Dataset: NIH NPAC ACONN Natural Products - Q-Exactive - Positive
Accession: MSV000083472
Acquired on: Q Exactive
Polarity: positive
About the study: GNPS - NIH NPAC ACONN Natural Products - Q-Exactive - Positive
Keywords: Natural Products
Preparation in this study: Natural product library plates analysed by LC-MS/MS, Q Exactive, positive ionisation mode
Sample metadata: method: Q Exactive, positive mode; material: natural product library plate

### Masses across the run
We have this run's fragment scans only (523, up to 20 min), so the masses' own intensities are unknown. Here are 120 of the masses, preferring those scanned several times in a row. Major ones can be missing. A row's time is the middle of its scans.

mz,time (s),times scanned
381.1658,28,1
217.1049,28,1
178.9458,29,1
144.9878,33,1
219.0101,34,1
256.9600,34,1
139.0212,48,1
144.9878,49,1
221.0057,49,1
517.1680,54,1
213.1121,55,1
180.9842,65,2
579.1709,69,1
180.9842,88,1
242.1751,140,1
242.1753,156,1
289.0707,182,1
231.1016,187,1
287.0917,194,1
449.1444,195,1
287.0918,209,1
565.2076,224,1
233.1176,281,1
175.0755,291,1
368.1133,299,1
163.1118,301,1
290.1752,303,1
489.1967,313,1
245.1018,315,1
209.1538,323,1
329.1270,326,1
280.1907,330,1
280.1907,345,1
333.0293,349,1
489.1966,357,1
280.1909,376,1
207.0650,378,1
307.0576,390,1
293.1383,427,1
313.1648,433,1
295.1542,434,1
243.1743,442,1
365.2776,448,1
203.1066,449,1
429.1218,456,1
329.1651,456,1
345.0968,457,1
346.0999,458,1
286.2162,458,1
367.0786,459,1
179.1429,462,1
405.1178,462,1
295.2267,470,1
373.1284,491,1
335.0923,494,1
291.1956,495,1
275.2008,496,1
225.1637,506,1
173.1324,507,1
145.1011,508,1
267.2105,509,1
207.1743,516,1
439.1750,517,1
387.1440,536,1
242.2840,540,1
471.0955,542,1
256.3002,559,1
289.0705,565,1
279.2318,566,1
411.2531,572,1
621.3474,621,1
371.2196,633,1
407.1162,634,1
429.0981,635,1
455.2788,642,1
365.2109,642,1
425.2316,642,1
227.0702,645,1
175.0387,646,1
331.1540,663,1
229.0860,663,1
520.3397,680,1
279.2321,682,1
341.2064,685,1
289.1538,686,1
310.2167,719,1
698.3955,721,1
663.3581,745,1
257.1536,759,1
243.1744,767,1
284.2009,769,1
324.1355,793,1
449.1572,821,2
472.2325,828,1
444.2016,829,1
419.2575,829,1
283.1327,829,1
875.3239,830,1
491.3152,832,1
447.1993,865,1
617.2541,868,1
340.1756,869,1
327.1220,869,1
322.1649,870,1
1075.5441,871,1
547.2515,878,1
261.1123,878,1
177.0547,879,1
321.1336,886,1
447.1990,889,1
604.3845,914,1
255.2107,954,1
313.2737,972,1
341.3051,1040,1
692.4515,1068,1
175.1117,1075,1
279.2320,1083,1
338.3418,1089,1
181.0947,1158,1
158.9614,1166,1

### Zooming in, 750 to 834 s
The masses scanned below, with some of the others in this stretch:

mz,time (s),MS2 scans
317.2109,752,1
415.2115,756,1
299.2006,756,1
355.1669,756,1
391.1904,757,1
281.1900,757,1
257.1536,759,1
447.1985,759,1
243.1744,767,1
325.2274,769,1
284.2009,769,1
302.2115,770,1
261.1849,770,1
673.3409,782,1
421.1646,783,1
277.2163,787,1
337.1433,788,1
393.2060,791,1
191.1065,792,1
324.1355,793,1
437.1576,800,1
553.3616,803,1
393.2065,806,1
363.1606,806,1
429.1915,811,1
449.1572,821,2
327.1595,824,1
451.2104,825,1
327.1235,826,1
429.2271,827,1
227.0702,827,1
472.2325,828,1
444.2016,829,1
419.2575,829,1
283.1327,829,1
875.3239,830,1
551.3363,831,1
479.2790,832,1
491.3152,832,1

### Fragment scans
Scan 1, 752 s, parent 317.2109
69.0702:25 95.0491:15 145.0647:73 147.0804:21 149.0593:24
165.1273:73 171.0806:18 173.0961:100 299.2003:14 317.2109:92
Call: The ion is C20H29O3+.
Assigned peaks:
  m/z 69.0702 C5H9+
  m/z 95.0491 C6H7O+
  m/z 145.0647 C10H9O+ (loss of C10H20O2)
  m/z 147.0804 C10H11O+ (loss of C10H18O2)
  m/z 149.0593 C9H9O2+ (loss of C11H20O)
  m/z 165.1273 C11H17O+ (loss of C9H12O2)
  m/z 171.0806 C12H11O+ (loss of C8H18O2)
  m/z 173.0961 C12H13O+ (loss of C8H16O2)
  m/z 299.2003 C20H27O2+ (loss of H2O)
  m/z 317.2109 C20H29O3+ precursor

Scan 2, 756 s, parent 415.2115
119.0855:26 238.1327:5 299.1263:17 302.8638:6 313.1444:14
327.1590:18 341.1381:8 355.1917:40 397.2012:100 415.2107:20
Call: C24H31O6+; most likely C24H30O6 as [M+H]+. No structure assigned.
Assigned peaks:
  m/z 119.0855 C9H11+
  m/z 313.1444 C19H21O4+ (loss of C5H10O2)
  m/z 327.1590 C20H23O4+ (loss of C4H8O2)
  m/z 341.1381 C20H21O5+ (loss of C4H10O)
  m/z 397.2012 C24H29O5+ (loss of H2O)
  m/z 415.2107 C24H31O6+ precursor

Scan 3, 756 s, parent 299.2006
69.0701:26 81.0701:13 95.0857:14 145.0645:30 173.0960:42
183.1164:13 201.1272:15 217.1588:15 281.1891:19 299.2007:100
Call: The ion is C20H27O2+.
Assigned peaks:
  m/z 69.0701 C5H9+
  m/z 81.0701 C6H9+
  m/z 95.0857 C7H11+
  m/z 145.0645 C10H9O+ (loss of C10H18O)
  m/z 173.0960 C12H13O+ (loss of C8H14O)
  m/z 183.1164 C14H15+ (loss of C6H12O2)
  m/z 201.1272 C14H17O+ (loss of C6H10O)
  m/z 217.1588 C15H21O+ (loss of C5H6O)
  m/z 281.1891 C20H25O+ (loss of H2O)
  m/z 299.2007 C20H27O2+ precursor

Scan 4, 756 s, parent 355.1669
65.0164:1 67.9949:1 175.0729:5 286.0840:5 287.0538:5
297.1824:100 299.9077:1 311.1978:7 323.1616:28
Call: The ion is C20H28KO3+. Another ion of the same compound would help confirm this.

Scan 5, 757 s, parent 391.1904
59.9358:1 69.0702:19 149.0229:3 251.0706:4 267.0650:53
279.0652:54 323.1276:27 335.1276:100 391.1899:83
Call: [M+H]+, C25H26O4, c1cc(O)c(CC=C(C)C)c2occ(-c3ccc(O)c(CC=C(C)C)c3)c(=O)c12, Erysubin F [level 2]. Class: Phenylpropanoids and polyketides > Isoflavonoids.
Assigned peaks:
  m/z 69.0702 C5H9+ (piece *CC=C(C)C)
  m/z 149.0229 C8H5O3+
  m/z 251.0706 C16H11O3+ (loss of C9H16O)
  m/z 267.0650 C16H11O4+ (loss of C9H16)
  m/z 279.0652 C17H11O4+ (loss of C8H16)
  m/z 323.1276 C20H19O4+ (loss of C5H8)
  m/z 335.1276 C21H19O4+ (loss of C4H8)
  m/z 391.1899 C25H27O4+ precursor

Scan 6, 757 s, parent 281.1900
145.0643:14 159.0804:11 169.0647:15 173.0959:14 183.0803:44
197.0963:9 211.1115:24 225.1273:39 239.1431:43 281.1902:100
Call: The ion is C20H25O+.
Assigned peaks:
  m/z 145.0643 C10H9O+ (loss of C10H16)
  m/z 159.0804 C11H11O+ (loss of C9H14)
  m/z 169.0647 C12H9O+ (loss of C8H16)
  m/z 173.0959 C12H13O+ (loss of C8H12)
  m/z 183.0803 C13H11O+ (loss of C7H14)
  m/z 197.0963 C14H13O+ (loss of C6H12)
  m/z 211.1115 C15H15O+ (loss of C5H10)
  m/z 225.1273 C16H17O+ (loss of C4H8)
  m/z 239.1431 C17H19O+ (loss of C3H6)
  m/z 281.1902 C20H25O+ precursor

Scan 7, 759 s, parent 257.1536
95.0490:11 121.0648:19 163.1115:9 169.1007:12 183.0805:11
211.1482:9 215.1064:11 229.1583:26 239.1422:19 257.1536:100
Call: The ion is C17H21O2+.
Assigned peaks:
  m/z 95.0490 C6H7O+ (loss of C11H14O)
  m/z 121.0648 C8H9O+ (loss of C9H12O)
  m/z 163.1115 C11H15O+ (loss of C6H6O)
  m/z 169.1007 C13H13+ (loss of C4H8O2)
  m/z 183.0805 C13H11O+ (loss of C4H10O)
  m/z 211.1482 C16H19+ (loss of CH2O2)
  m/z 215.1064 C14H15O2+ (loss of C3H6)
  m/z 229.1583 C16H21O+ (loss of CO)
  m/z 239.1422 C17H19O+ (loss of H2O)
  m/z 257.1536 C17H21O2+ precursor

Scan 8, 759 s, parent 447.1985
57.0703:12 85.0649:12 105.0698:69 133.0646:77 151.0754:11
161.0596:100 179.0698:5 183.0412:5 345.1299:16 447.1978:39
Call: Didrovaltrate, CC(=O)OC1CC2C(COC(=O)CC(C)C)=COC(OC(=O)CC(C)C)C2C12CO2 or a close isomer (C22H32O8, [M+Na]+). Likely class: Prenol lipids.
Candidates for C22H32O8 [M+Na]+, with the chance of each:
  Didrovaltrate, CC(=O)OC1CC2C(COC(=O)CC(C)C)=COC(OC(=O)CC(C)C)C2C12CO2: 0.30
  5,6-dihydrovaltrate, CC(=O)OCC1=COC(OC(=O)CC(C)C)C2C1CC(OC(=O)CC(C)C)C21CO1: 0.19
  CC(=O)OC1CC2C(OCC(=O)CC(C)C)=COC(OC(=O)CC(C)C)C2C12CO2: 0.03
  not listed: 0.48
Assigned peaks:
  m/z 57.0703 C4H9+
  m/z 85.0649 C5H9O+
  m/z 105.0698 C8H9+
  m/z 133.0646 C9H9O+
  m/z 151.0754 C9H11O2+
  m/z 161.0596 C10H9O2+
  m/z 179.0698 C10H11O3+
  m/z 183.0412 C10H8NaO2+
  m/z 345.1299 C17H22NaO6+ (loss of C5H10O2)
  m/z 447.1978 C22H32NaO8+ precursor

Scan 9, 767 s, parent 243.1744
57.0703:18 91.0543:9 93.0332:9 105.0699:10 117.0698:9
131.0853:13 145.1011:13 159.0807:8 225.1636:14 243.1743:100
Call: A weak lead: FA 17:5, C17H24O2, [M+H-H2O]+.
Assigned peaks:
  m/z 57.0703 C4H9+ (loss of C13H14O)
  m/z 91.0543 C7H7+ (loss of C10H16O)
  m/z 93.0332 C6H5O+ (loss of C11H18)
  m/z 105.0699 C8H9+ (loss of C9H14O)
  m/z 117.0698 C9H9+ (loss of C8H14O)
  m/z 131.0853 C10H11+ (loss of C7H12O)
  m/z 145.1011 C11H13+ (loss of C6H10O)
  m/z 159.0807 C11H11O+ (loss of C6H12)
  m/z 225.1636 C17H21+ (loss of H2O)
  m/z 243.1743 C17H23O+ precursor

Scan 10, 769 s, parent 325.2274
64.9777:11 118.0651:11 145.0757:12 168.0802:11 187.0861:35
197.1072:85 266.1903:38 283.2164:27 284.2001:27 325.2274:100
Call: Best ion formula, uncertain: C21H29N2O+.
Assigned peaks:
  m/z 118.0651 C8H8N+
  m/z 145.0757 C9H9N2+ (loss of C12H20O)
  m/z 168.0802 C12H10N+ (loss of C9H19NO)
  m/z 187.0861 C11H11N2O+ (loss of C10H18)
  m/z 197.1072 C13H13N2+ (loss of C8H16O)
  m/z 266.1903 C19H24N+ (loss of C2H5NO)
  m/z 283.2164 C19H27N2+ (loss of C2H2O)
  m/z 284.2001 C19H26NO+ (loss of C2H3N)
  m/z 325.2274 C21H29N2O+ precursor

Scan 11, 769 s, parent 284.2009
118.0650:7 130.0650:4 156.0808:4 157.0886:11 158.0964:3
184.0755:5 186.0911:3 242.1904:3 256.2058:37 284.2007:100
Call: Best ion formula, uncertain: C19H26NO+.
Assigned peaks:
  m/z 118.0650 C8H8N+ (loss of C11H18O)
  m/z 130.0650 C9H8N+ (loss of C10H18O)
  m/z 156.0808 C11H10N+ (loss of C8H16O)
  m/z 157.0886 C11H11N+•
  m/z 158.0964 C11H12N+ (loss of C8H14O)
  m/z 184.0755 C12H10NO+ (loss of C7H16)
  m/z 186.0911 C12H12NO+ (loss of C7H14)
  m/z 242.1904 C17H24N+ (loss of C2H2O)
  m/z 256.2058 C18H26N+ (loss of CO)
  m/z 284.2007 C19H26NO+ precursor

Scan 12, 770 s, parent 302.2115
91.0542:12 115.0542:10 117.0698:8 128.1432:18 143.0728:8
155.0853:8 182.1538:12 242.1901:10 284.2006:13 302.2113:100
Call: The ion is C19H28NO2+.
Assigned peaks:
  m/z 91.0542 C7H7+
  m/z 115.0542 C9H7+ (loss of C10H21NO2)
  m/z 117.0698 C9H9+ (loss of C10H19NO2)
  m/z 128.1432 C8H18N+ (loss of C11H10O2)
  m/z 143.0728 C10H9N+•
  m/z 155.0853 C12H11+ (loss of C7H17NO2)
  m/z 182.1538 C11H20NO+ (loss of C8H8O)
  m/z 242.1901 C17H24N+ (loss of C2H4O2)
  m/z 284.2006 C19H26NO+ (loss of H2O)
  m/z 302.2113 C19H28NO2+ precursor

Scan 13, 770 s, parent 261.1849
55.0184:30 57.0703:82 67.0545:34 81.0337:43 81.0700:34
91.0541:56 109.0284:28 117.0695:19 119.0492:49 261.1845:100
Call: Appears at about the same time as scan 9, and the two masses fit one molecule, C17H24O2, as [M+H-H2O]+ there and [M+H]+ here. The ion is then C17H25O2+.
Assigned peaks:
  m/z 55.0184 C3H3O+
  m/z 57.0703 C4H9+
  m/z 67.0545 C5H7+ (loss of C12H18O2)
  m/z 81.0337 C5H5O+ (loss of C12H20O)
  m/z 81.0700 C6H9+ (loss of C11H16O2)
  m/z 91.0541 C7H7+ (loss of C10H18O2)
  m/z 109.0284 C6H5O2+ (loss of C11H20)
  m/z 117.0695 C9H9+ (loss of C8H16O2)
  m/z 119.0492 C8H7O+ (loss of C9H18O)
  m/z 261.1845 C17H25O2+ precursor

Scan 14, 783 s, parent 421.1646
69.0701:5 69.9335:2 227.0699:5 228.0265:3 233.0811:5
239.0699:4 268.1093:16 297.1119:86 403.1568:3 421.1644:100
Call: The ion is C25H25O6+.
Assigned peaks:
  m/z 69.0701 C5H9+
  m/z 227.0699 C14H11O3+ (loss of C11H14O3)
  m/z 233.0811 C13H13O4+ (loss of C12H12O2)
  m/z 239.0699 C15H11O3+ (loss of C10H14O3)
  m/z 268.1093 C17H16O3+•
  m/z 297.1119 C18H17O4+ (loss of C7H8O2)
  m/z 421.1644 C25H25O6+ precursor

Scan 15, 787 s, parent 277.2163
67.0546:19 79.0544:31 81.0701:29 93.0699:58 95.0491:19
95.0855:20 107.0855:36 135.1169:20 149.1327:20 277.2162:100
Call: The ion is C18H29O2+.
Assigned peaks:
  m/z 67.0546 C5H7+
  m/z 79.0544 C6H7+ (loss of C12H22O2)
  m/z 81.0701 C6H9+ (loss of C12H20O2)
  m/z 93.0699 C7H9+ (loss of C11H20O2)
  m/z 95.0491 C6H7O+ (loss of C12H22O)
  m/z 95.0855 C7H11+ (loss of C11H18O2)
  m/z 107.0855 C8H11+ (loss of C10H18O2)
  m/z 135.1169 C10H15+ (loss of C8H14O2)
  m/z 149.1327 C11H17+ (loss of C7H12O2)
  m/z 277.2162 C18H29O2+ precursor

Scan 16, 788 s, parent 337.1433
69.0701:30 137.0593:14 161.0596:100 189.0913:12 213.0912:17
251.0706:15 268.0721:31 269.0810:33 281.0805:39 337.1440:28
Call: The ion is C21H21O4+.
Assigned peaks:
  m/z 69.0701 C5H9+
  m/z 137.0593 C8H9O2+
  m/z 161.0596 C10H9O2+ (loss of C11H12O2)
  m/z 189.0913 C12H13O2+ (loss of C9H8O2)
  m/z 213.0912 C14H13O2+ (loss of C7H8O2)
  m/z 251.0706 C16H11O3+ (loss of C5H10O)
  m/z 268.0721 C16H12O4+•
  m/z 269.0810 C16H13O4+ (loss of C5H8)
  m/z 281.0805 C17H13O4+ (loss of C4H8)
  m/z 337.1440 C21H21O4+ precursor

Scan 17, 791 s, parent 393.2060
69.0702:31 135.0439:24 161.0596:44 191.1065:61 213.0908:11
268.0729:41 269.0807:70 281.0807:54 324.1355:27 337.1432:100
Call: C25H28O4, [M+H]+: 2,4-bis(3-methylbut-2-enyl)-6a,11a-dihydro-6H-[1]benzofuro[3,2-c]chromene-3,9-diol or an isomer (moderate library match). CC(C)=CCc1cc2c(c(CC=C(C)C)c1O)OCC1c3ccc(O)cc3OC21. Compound class: Isoflavonoids.
Assigned peaks:
  m/z 135.0439 C8H7O2+
  m/z 161.0596 C10H9O2+
  m/z 191.1065 C12H15O2+
  m/z 213.0908 C14H13O2+ (loss of C11H16O2)
  m/z 268.0729 C16H12O4+•
  m/z 269.0807 C16H13O4+ (loss of C9H16)
  m/z 281.0807 C17H13O4+ (loss of C8H16)
  m/z 324.1355 C20H20O4+•
  m/z 337.1432 C21H21O4+ (loss of C4H8)

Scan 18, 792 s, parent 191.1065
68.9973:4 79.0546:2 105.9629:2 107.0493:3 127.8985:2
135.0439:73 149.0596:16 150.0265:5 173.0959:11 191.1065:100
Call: The ion is C12H15O2+.
Assigned peaks:
  m/z 68.9973 C3HO2+ (loss of C9H14)
  m/z 135.0439 C8H7O2+ (loss of C4H8)
  m/z 149.0596 C9H9O2+ (loss of C3H6)
  m/z 173.0959 C12H13O+ (loss of H2O)
  m/z 191.1065 C12H15O2+ precursor

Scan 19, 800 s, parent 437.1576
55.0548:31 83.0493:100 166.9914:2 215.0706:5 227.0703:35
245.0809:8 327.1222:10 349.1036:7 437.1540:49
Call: C23H26NaO7+; most likely C23H26O7 as [M+Na]+. No structure assigned.
Candidates for C23H26O7 [M+Na]+, with the chance of each:
  CC(C)=CC(=O)OC1C(OC(=O)C(C)C)c2c(ccc3ccc(=O)oc23)OC1(C)C: 0.44
  CC=C(C)C(=O)OC1C(OC(=O)C(C)C)c2c(ccc3ccc(=O)oc23)OC1(C)C: 0.06
  not listed: 0.50
Assigned peaks:
  m/z 55.0548 C4H7+
  m/z 83.0493 C5H7O+
  m/z 215.0706 C13H11O3+
  m/z 227.0703 C14H11O3+
  m/z 245.0809 C14H13O4+ (loss of C9H13NaO3)
  m/z 327.1222 C19H19O5+ (loss of C4H7NaO2)
  m/z 349.1036 C19H18NaO5+ (loss of C4H8O2)
  m/z 437.1540 C23H26NaO7+ precursor

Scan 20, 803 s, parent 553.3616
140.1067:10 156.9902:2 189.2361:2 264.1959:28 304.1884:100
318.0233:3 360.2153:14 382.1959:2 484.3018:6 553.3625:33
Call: Fragments with one fitting formula: 140.1067 C8H14NO+. Candidate ion formulas, none certain: C26H54N2O8P+, score 0.30.

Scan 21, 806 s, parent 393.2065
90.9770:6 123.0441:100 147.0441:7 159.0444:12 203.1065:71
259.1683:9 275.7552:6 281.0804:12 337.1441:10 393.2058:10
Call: [M+H]+ of C25H28O4; best candidate, uncertain: CC(C)=CCc1cc2c(c(CC=C(C)C)c1O)OCC1c3ccc(O)cc3OC21. Likely class: Isoflavonoids.
Candidates for C25H28O4 [M+H]+, with the chance of each:
  CC(C)=CCc1cc2c(c(CC=C(C)C)c1O)OCC1c3ccc(O)cc3OC21: 0.67
  Erythrabyssin II, CC(C)=CCc1cc2c(cc1O)OCC1c3ccc(O)c(CC=C(C)C)c3OC21: 0.04
  4-Prenylphaseollidin, CC(C)=CCc1c(O)ccc2c1OC1c3ccc(O)c(CC=C(C)C)c3OCC21: 0.03
  CC(C)=CCc1cc2c(c(CC=C(C)C)c1O)OC1c3ccc(O)cc3OCC21 (in silico): 0.03
  not listed: 0.23
Assigned peaks:
  m/z 123.0441 C7H7O2+
  m/z 147.0441 C9H7O2+
  m/z 159.0444 C10H7O2+
  m/z 203.1065 C13H15O2+ (loss of C12H14O2)
  m/z 259.1683 C17H23O2+ (loss of C8H6O2)
  m/z 281.0804 C17H13O4+ (loss of C8H16)
  m/z 337.1441 C21H21O4+ (loss of C4H8)
  m/z 393.2058 C25H29O4+ precursor

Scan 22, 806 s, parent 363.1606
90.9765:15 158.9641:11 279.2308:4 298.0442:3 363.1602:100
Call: Best ion formula, uncertain: C23H23O4+. This scan alone may not settle the call.

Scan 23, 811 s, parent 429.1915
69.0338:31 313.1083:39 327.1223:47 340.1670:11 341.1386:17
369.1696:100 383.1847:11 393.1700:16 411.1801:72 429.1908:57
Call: Mass differences fit H2O to 411.1801, 2 H2O to 393.1700, C2H4O2 to 369.1696. Fragments with one fitting formula: 69.0338 C4H5O+.

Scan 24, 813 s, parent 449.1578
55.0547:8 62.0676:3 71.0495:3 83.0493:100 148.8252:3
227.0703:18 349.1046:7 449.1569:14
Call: C24H26NaO7+; most likely C24H26O7 as [M+Na]+. No structure assigned. Likely class: Coumarins and derivatives.
Candidates for C24H26O7 [M+Na]+, with the chance of each:
  CC=C(C)C(=O)OC1c2c(ccc3ccc(=O)oc23)OC(C)(C)C1OC(=O)C(C)=CC: 0.17
  CC(C)=CC(=O)OC1c2c(ccc3ccc(=O)oc23)OC(C)(C)C1OC(=O)C=C(C)C: 0.13
  Calipteryxin, CC=C(C)C(=O)OC1C(OC(=O)C=C(C)C)c2c(ccc3ccc(=O)oc23)OC1(C)C: 0.10
  Decursidin, CC(C)=CC(=O)OC1c2cc3ccc(=O)oc3cc2OC(C)(C)C1OC(=O)C=C(C)C: 0.04
  CCC=CC(=O)OC1c2c(ccc3ccc(=O)oc23)OC(C)(C)C1OC(=O)C=CCC: 0.04
  not listed: 0.52
Assigned peaks:
  m/z 55.0547 C4H7+
  m/z 83.0493 C5H7O+
  m/z 227.0703 C14H11O3+
  m/z 349.1046 C19H18NaO5+ (loss of C5H8O2)
  m/z 449.1569 C24H26NaO7+ precursor

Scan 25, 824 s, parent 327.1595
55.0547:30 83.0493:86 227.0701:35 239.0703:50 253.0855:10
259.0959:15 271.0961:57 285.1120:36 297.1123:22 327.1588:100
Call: [M+H]+ of C20H22O4; a weak lead is Dentatin, C=CC(C)(C)c1c2c(c(OC)c3ccc(=O)oc13)C=CC(C)(C)O2 or something close to it. Likely class: Coumarins and derivatives.
Candidates for C20H22O4 [M+H]+, with the chance of each:
  Dentatin, C=CC(C)(C)c1c2c(c(OC)c3ccc(=O)oc13)C=CC(C)(C)O2: 0.41
  C=CC(C)(C)c1c(OC)c2c(c3ccc(=O)oc13)OC(C)(C)C=C2: 0.23
  not listed: 0.36
Assigned peaks:
  m/z 55.0547 C4H7+
  m/z 83.0493 C5H7O+
  m/z 227.0701 C14H11O3+ (loss of C6H12O)
  m/z 239.0703 C15H11O3+ (loss of C5H12O)
  m/z 253.0855 C16H13O3+ (loss of C4H10O)
  m/z 259.0959 C15H15O4+ (loss of C5H8)
  m/z 271.0961 C16H15O4+ (loss of C4H8)
  m/z 285.1120 C17H17O4+ (loss of C3H6)
  m/z 297.1123 C18H17O4+ (loss of C2H6)
  m/z 327.1588 C20H23O4+ precursor

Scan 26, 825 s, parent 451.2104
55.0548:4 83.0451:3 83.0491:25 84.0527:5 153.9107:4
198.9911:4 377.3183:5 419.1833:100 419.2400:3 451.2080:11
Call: C25H32NaO6+; most likely C25H32O6 as [M+Na]+. No structure assigned. Another ion of the same compound would help confirm this.
Assigned peaks:
  m/z 55.0548 C4H7+
  m/z 83.0491 C5H7O+
  m/z 419.1833 C24H28NaO5+ (loss of CH4O)
  m/z 451.2080 C25H32NaO6+ precursor

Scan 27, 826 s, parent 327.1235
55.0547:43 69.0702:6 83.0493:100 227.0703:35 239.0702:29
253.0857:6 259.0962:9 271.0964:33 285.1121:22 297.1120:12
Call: The ion is C19H19O5+. Likely class: Coumarins and derivatives.
Assigned peaks:
  m/z 55.0547 C4H7+
  m/z 69.0702 C5H9+
  m/z 83.0493 C5H7O+
  m/z 227.0703 C14H11O3+ (loss of C5H8O2)
  m/z 239.0702 C15H11O3+ (loss of C4H8O2)
  m/z 253.0857 C16H13O3+ (loss of C3H6O2)
  m/z 259.0962 C15H15O4+ (loss of C4H4O)
  m/z 271.0964 C16H15O4+ (loss of C3H4O)
  m/z 285.1121 C17H17O4+ (loss of C2H2O)
  m/z 297.1120 C18H17O4+ (loss of CH2O)

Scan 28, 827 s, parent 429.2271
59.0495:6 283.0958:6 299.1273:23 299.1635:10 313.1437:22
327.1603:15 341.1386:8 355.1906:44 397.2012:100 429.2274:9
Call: Appears at about the same time as scan 26, and together they fit one molecule, C25H32O6, as [M+Na]+ there and [M+H]+ here. That would make the ion C25H33O6+.
Assigned peaks:
  m/z 59.0495 C3H7O+
  m/z 283.0958 C17H15O4+ (loss of C8H18O2)
  m/z 299.1273 C18H19O4+ (loss of C7H14O2)
  m/z 299.1635 C19H23O3+ (loss of C6H10O3)
  m/z 313.1437 C19H21O4+ (loss of C6H12O2)
  m/z 341.1386 C20H21O5+ (loss of C5H12O)
  m/z 355.1906 C22H27O4+ (loss of C3H6O2)
  m/z 397.2012 C24H29O5+ (loss of CH4O)
  m/z 429.2274 C25H33O6+ precursor

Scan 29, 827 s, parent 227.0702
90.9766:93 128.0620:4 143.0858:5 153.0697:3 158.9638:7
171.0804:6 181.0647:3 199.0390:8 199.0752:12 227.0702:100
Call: The ion is C14H11O3+. Possibly formed in the source.

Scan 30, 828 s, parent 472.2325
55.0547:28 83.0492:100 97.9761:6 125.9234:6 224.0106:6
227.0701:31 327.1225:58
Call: C26H34NO7+; most likely C26H30O7 as [M+NH4]+. No structure assigned. Likely class: Coumarins and derivatives.
Assigned peaks:
  m/z 55.0547 C4H7+
  m/z 83.0492 C5H7O+
  m/z 227.0701 C14H11O3+
  m/z 327.1225 C19H19O5+ (loss of C7H15NO2)

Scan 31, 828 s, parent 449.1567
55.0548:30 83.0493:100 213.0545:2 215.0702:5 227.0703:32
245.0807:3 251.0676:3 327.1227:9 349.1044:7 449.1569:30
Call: The ion is C24H26NaO7+. Likely class: Coumarins and derivatives.
Assigned peaks:
  m/z 55.0548 C4H7+
  m/z 83.0493 C5H7O+
  m/z 215.0702 C13H11O3+
  m/z 227.0703 C14H11O3+
  m/z 327.1227 C19H19O5+ (loss of C5H7NaO2)
  m/z 349.1044 C19H18NaO5+ (loss of C5H8O2)
  m/z 449.1569 C24H26NaO7+ precursor

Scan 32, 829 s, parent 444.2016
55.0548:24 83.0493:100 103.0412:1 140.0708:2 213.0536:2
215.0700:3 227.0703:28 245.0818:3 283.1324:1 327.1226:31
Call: C24H30NO7+; most likely C24H26O7 as [M+NH4]+. No structure assigned. Likely class: Coumarins and derivatives.
Candidates for C24H26O7 [M+NH4]+, with the chance of each:
  CC=C(C)C(=O)OC1c2c(ccc3ccc(=O)oc23)OC(C)(C)C1OC(=O)C(C)=CC: 0.25
  CC(C)=CC(=O)OC1c2c(ccc3ccc(=O)oc23)OC(C)(C)C1OC(=O)C=C(C)C: 0.07
  CC=C(C)C(=O)OC1c2c(ccc3ccc(=O)oc23)OC(C)(C)C1OC(=O)C=C(C)C: 0.06
  Calipteryxin, CC=C(C)C(=O)OC1C(OC(=O)C=C(C)C)c2c(ccc3ccc(=O)oc23)OC1(C)C: 0.05
  Decursidin, CC(C)=CC(=O)OC1c2cc3ccc(=O)oc3cc2OC(C)(C)C1OC(=O)C=C(C)C: 0.03
  not listed: 0.54
Assigned peaks:
  m/z 55.0548 C4H7+
  m/z 83.0493 C5H7O+
  m/z 227.0703 C14H11O3+
  m/z 327.1226 C19H19O5+ (loss of C5H11NO2)

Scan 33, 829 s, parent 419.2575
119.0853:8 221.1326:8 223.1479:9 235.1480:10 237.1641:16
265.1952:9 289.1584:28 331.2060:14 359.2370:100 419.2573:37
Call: The ion is C28H35O3+.
Assigned peaks:
  m/z 119.0853 C9H11+
  m/z 221.1326 C17H17+ (loss of C11H18O3)
  m/z 223.1479 C17H19+ (loss of C11H16O3)
  m/z 235.1480 C18H19+ (loss of C10H16O3)
  m/z 237.1641 C18H21+ (loss of C10H14O3)
  m/z 265.1952 C20H25+ (loss of C8H10O3)
  m/z 289.1584 C21H21O+ (loss of C7H14O2)
  m/z 331.2060 C24H27O+ (loss of C4H8O2)
  m/z 359.2370 C26H31O+ (loss of C2H4O2)
  m/z 419.2573 C28H35O3+ precursor

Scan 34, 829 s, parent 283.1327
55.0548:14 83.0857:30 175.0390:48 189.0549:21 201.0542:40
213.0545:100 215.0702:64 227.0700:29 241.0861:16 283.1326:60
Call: The ion is C18H19O3+.
Assigned peaks:
  m/z 55.0548 C4H7+
  m/z 83.0857 C6H11+
  m/z 175.0390 C10H7O3+ (loss of C8H12)
  m/z 189.0549 C11H9O3+ (loss of C7H10)
  m/z 201.0542 C12H9O3+ (loss of C6H10)
  m/z 213.0545 C13H9O3+ (loss of C5H10)
  m/z 215.0702 C13H11O3+ (loss of C5H8)
  m/z 227.0700 C14H11O3+ (loss of C4H8)
  m/z 241.0861 C15H13O3+ (loss of C3H6)
  m/z 283.1326 C18H19O3+ precursor

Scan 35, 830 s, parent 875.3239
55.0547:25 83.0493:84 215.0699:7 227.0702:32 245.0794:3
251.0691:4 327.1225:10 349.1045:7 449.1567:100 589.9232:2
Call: Elutes with scan 32, and together they fit one molecule, C24H26O7, as [M+NH4]+ there and [2M+Na]+ here. That would make the ion C48H52NaO14+.
Assigned peaks:
  m/z 55.0547 C4H7+
  m/z 83.0493 C5H7O+
  m/z 215.0699 C13H11O3+
  m/z 227.0702 C14H11O3+
  m/z 327.1225 C19H19O5+
  m/z 349.1045 C19H18NaO5+
  m/z 449.1567 C24H26NaO7+

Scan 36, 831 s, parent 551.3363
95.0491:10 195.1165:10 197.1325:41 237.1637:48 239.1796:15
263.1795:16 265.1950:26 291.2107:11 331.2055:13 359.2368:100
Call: Best ion formula, uncertain: C34H47O6+.
Assigned peaks:
  m/z 95.0491 C6H7O+
  m/z 195.1165 C15H15+
  m/z 197.1325 C15H17+
  m/z 237.1637 C18H21+
  m/z 239.1796 C18H23+
  m/z 263.1795 C20H23+
  m/z 265.1950 C20H25+
  m/z 291.2107 C22H27+
  m/z 331.2055 C24H27O+
  m/z 359.2368 C26H31O+ (loss of C8H16O5)

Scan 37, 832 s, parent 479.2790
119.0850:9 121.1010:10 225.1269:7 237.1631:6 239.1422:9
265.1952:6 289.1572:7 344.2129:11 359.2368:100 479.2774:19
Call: The ion is C30H39O5+.
Candidates for C30H38O5 [M+H]+, with the chance of each:
  CC(=O)OCC1=CC2C(c3ccccc3)C(C)CC2(OC(C)=O)C(=O)C(C)=CC2C(CC1)C2(C)C: 0.07
  CC(=O)OC1C=CC2(C)C(CC(OC(C)=O)C3(C)C4=CCC(c5ccoc5)C4(C)C=CC23)C1(C)C (in silico): 0.05
  not listed: 0.88
Assigned peaks:
  m/z 119.0850 C9H11+
  m/z 121.1010 C9H13+
  m/z 225.1269 C16H17O+
  m/z 237.1631 C18H21+
  m/z 239.1422 C17H19O+
  m/z 265.1952 C20H25+
  m/z 344.2129 C25H28O+•
  m/z 359.2368 C26H31O+ (loss of C4H8O4)
  m/z 479.2774 C30H39O5+ precursor

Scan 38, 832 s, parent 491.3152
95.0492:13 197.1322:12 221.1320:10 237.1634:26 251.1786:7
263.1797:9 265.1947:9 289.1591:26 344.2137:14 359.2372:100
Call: Level 4: C32H43O4+.
Assigned peaks:
  m/z 95.0492 C6H7O+
  m/z 197.1322 C15H17+
  m/z 221.1320 C17H17+
  m/z 237.1634 C18H21+
  m/z 251.1786 C19H23+
  m/z 263.1797 C20H23+
  m/z 265.1947 C20H25+
  m/z 289.1591 C21H21O+
  m/z 344.2137 C25H28O+•
  m/z 359.2372 C26H31O+ (loss of C6H12O3)

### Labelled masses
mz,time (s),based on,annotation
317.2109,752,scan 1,C20H29O3+
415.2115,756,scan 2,probably C24H30O6 [M+H]+
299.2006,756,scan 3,C20H27O2+
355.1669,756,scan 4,probably C20H28KO3+
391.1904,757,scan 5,"putatively Erysubin F, C25H26O4 [M+H]+"
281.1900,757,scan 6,C20H25O+
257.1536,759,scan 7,C17H21O2+
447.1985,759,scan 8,"Didrovaltrate or an isomer, C22H32O8 [M+Na]+"
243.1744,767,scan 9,"tentatively FA 17:5, C17H24O2 [M+H-H2O]+"
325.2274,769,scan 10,tentatively C21H29N2O+
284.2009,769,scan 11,tentatively C19H26NO+
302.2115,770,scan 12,C19H28NO2+
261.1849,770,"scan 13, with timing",probably [M+H]+ of the molecule that gives 243.1744 (tentatively FA 17:5)
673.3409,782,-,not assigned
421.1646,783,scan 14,C25H25O6+
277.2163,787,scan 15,C18H29O2+
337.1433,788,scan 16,C21H21O4+
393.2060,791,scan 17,"tentatively 2,4-bis(3-methylbut-2-enyl)-6a,11a-dihydro-6H-[1]benzofuro[3,2-c]chromene-3,9-diol or an isomer, C25H28O4 [M+H]+"
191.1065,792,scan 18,C12H15O2+
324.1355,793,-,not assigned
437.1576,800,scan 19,probably C23H26O7 [M+Na]+
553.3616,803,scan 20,not assigned
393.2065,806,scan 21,"tentatively CC(C)=CCc1cc2c(c(CC=C(C)C)c1O)OCC1c3ccc(O)cc3OC21, C25H28O4 [M+H]+"
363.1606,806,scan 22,tentatively C23H23O4+
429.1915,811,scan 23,not assigned
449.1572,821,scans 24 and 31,probably C24H26O7 [M+Na]+
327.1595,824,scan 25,"tentatively Dentatin or an isomer, C20H22O4 [M+H]+"
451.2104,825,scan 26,probably C25H32O6 [M+Na]+
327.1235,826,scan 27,C19H19O5+
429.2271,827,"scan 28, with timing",probably [M+H]+ of the molecule that gives 451.2104 (C25H32O6)
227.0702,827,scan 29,probably C14H11O3+
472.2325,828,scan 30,probably C26H30O7 [M+NH4]+
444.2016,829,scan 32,probably C24H26O7 [M+NH4]+
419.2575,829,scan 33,C28H35O3+
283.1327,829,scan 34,C18H19O3+
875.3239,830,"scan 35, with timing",probably [2M+Na]+ of the molecule that gives 444.2016 (C24H26O7)
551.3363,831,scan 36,tentatively C34H47O6+
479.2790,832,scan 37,C30H39O5+
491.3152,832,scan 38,C32H43O4+

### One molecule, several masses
- At 767 s, 2 masses probably come from one molecule, tentatively FA 17:5 (C17H24O2): 243.1744 [M+H-H2O]+ and 261.1849 [M+H]+.
- At 825 s, 2 masses probably come from one molecule, C25H32O6: 451.2104 [M+Na]+ and 429.2271 [M+H]+.
- At 829 s, 2 masses probably come from one molecule, C24H26O7: 444.2016 [M+NH4]+ and 875.3239 [2M+Na]+.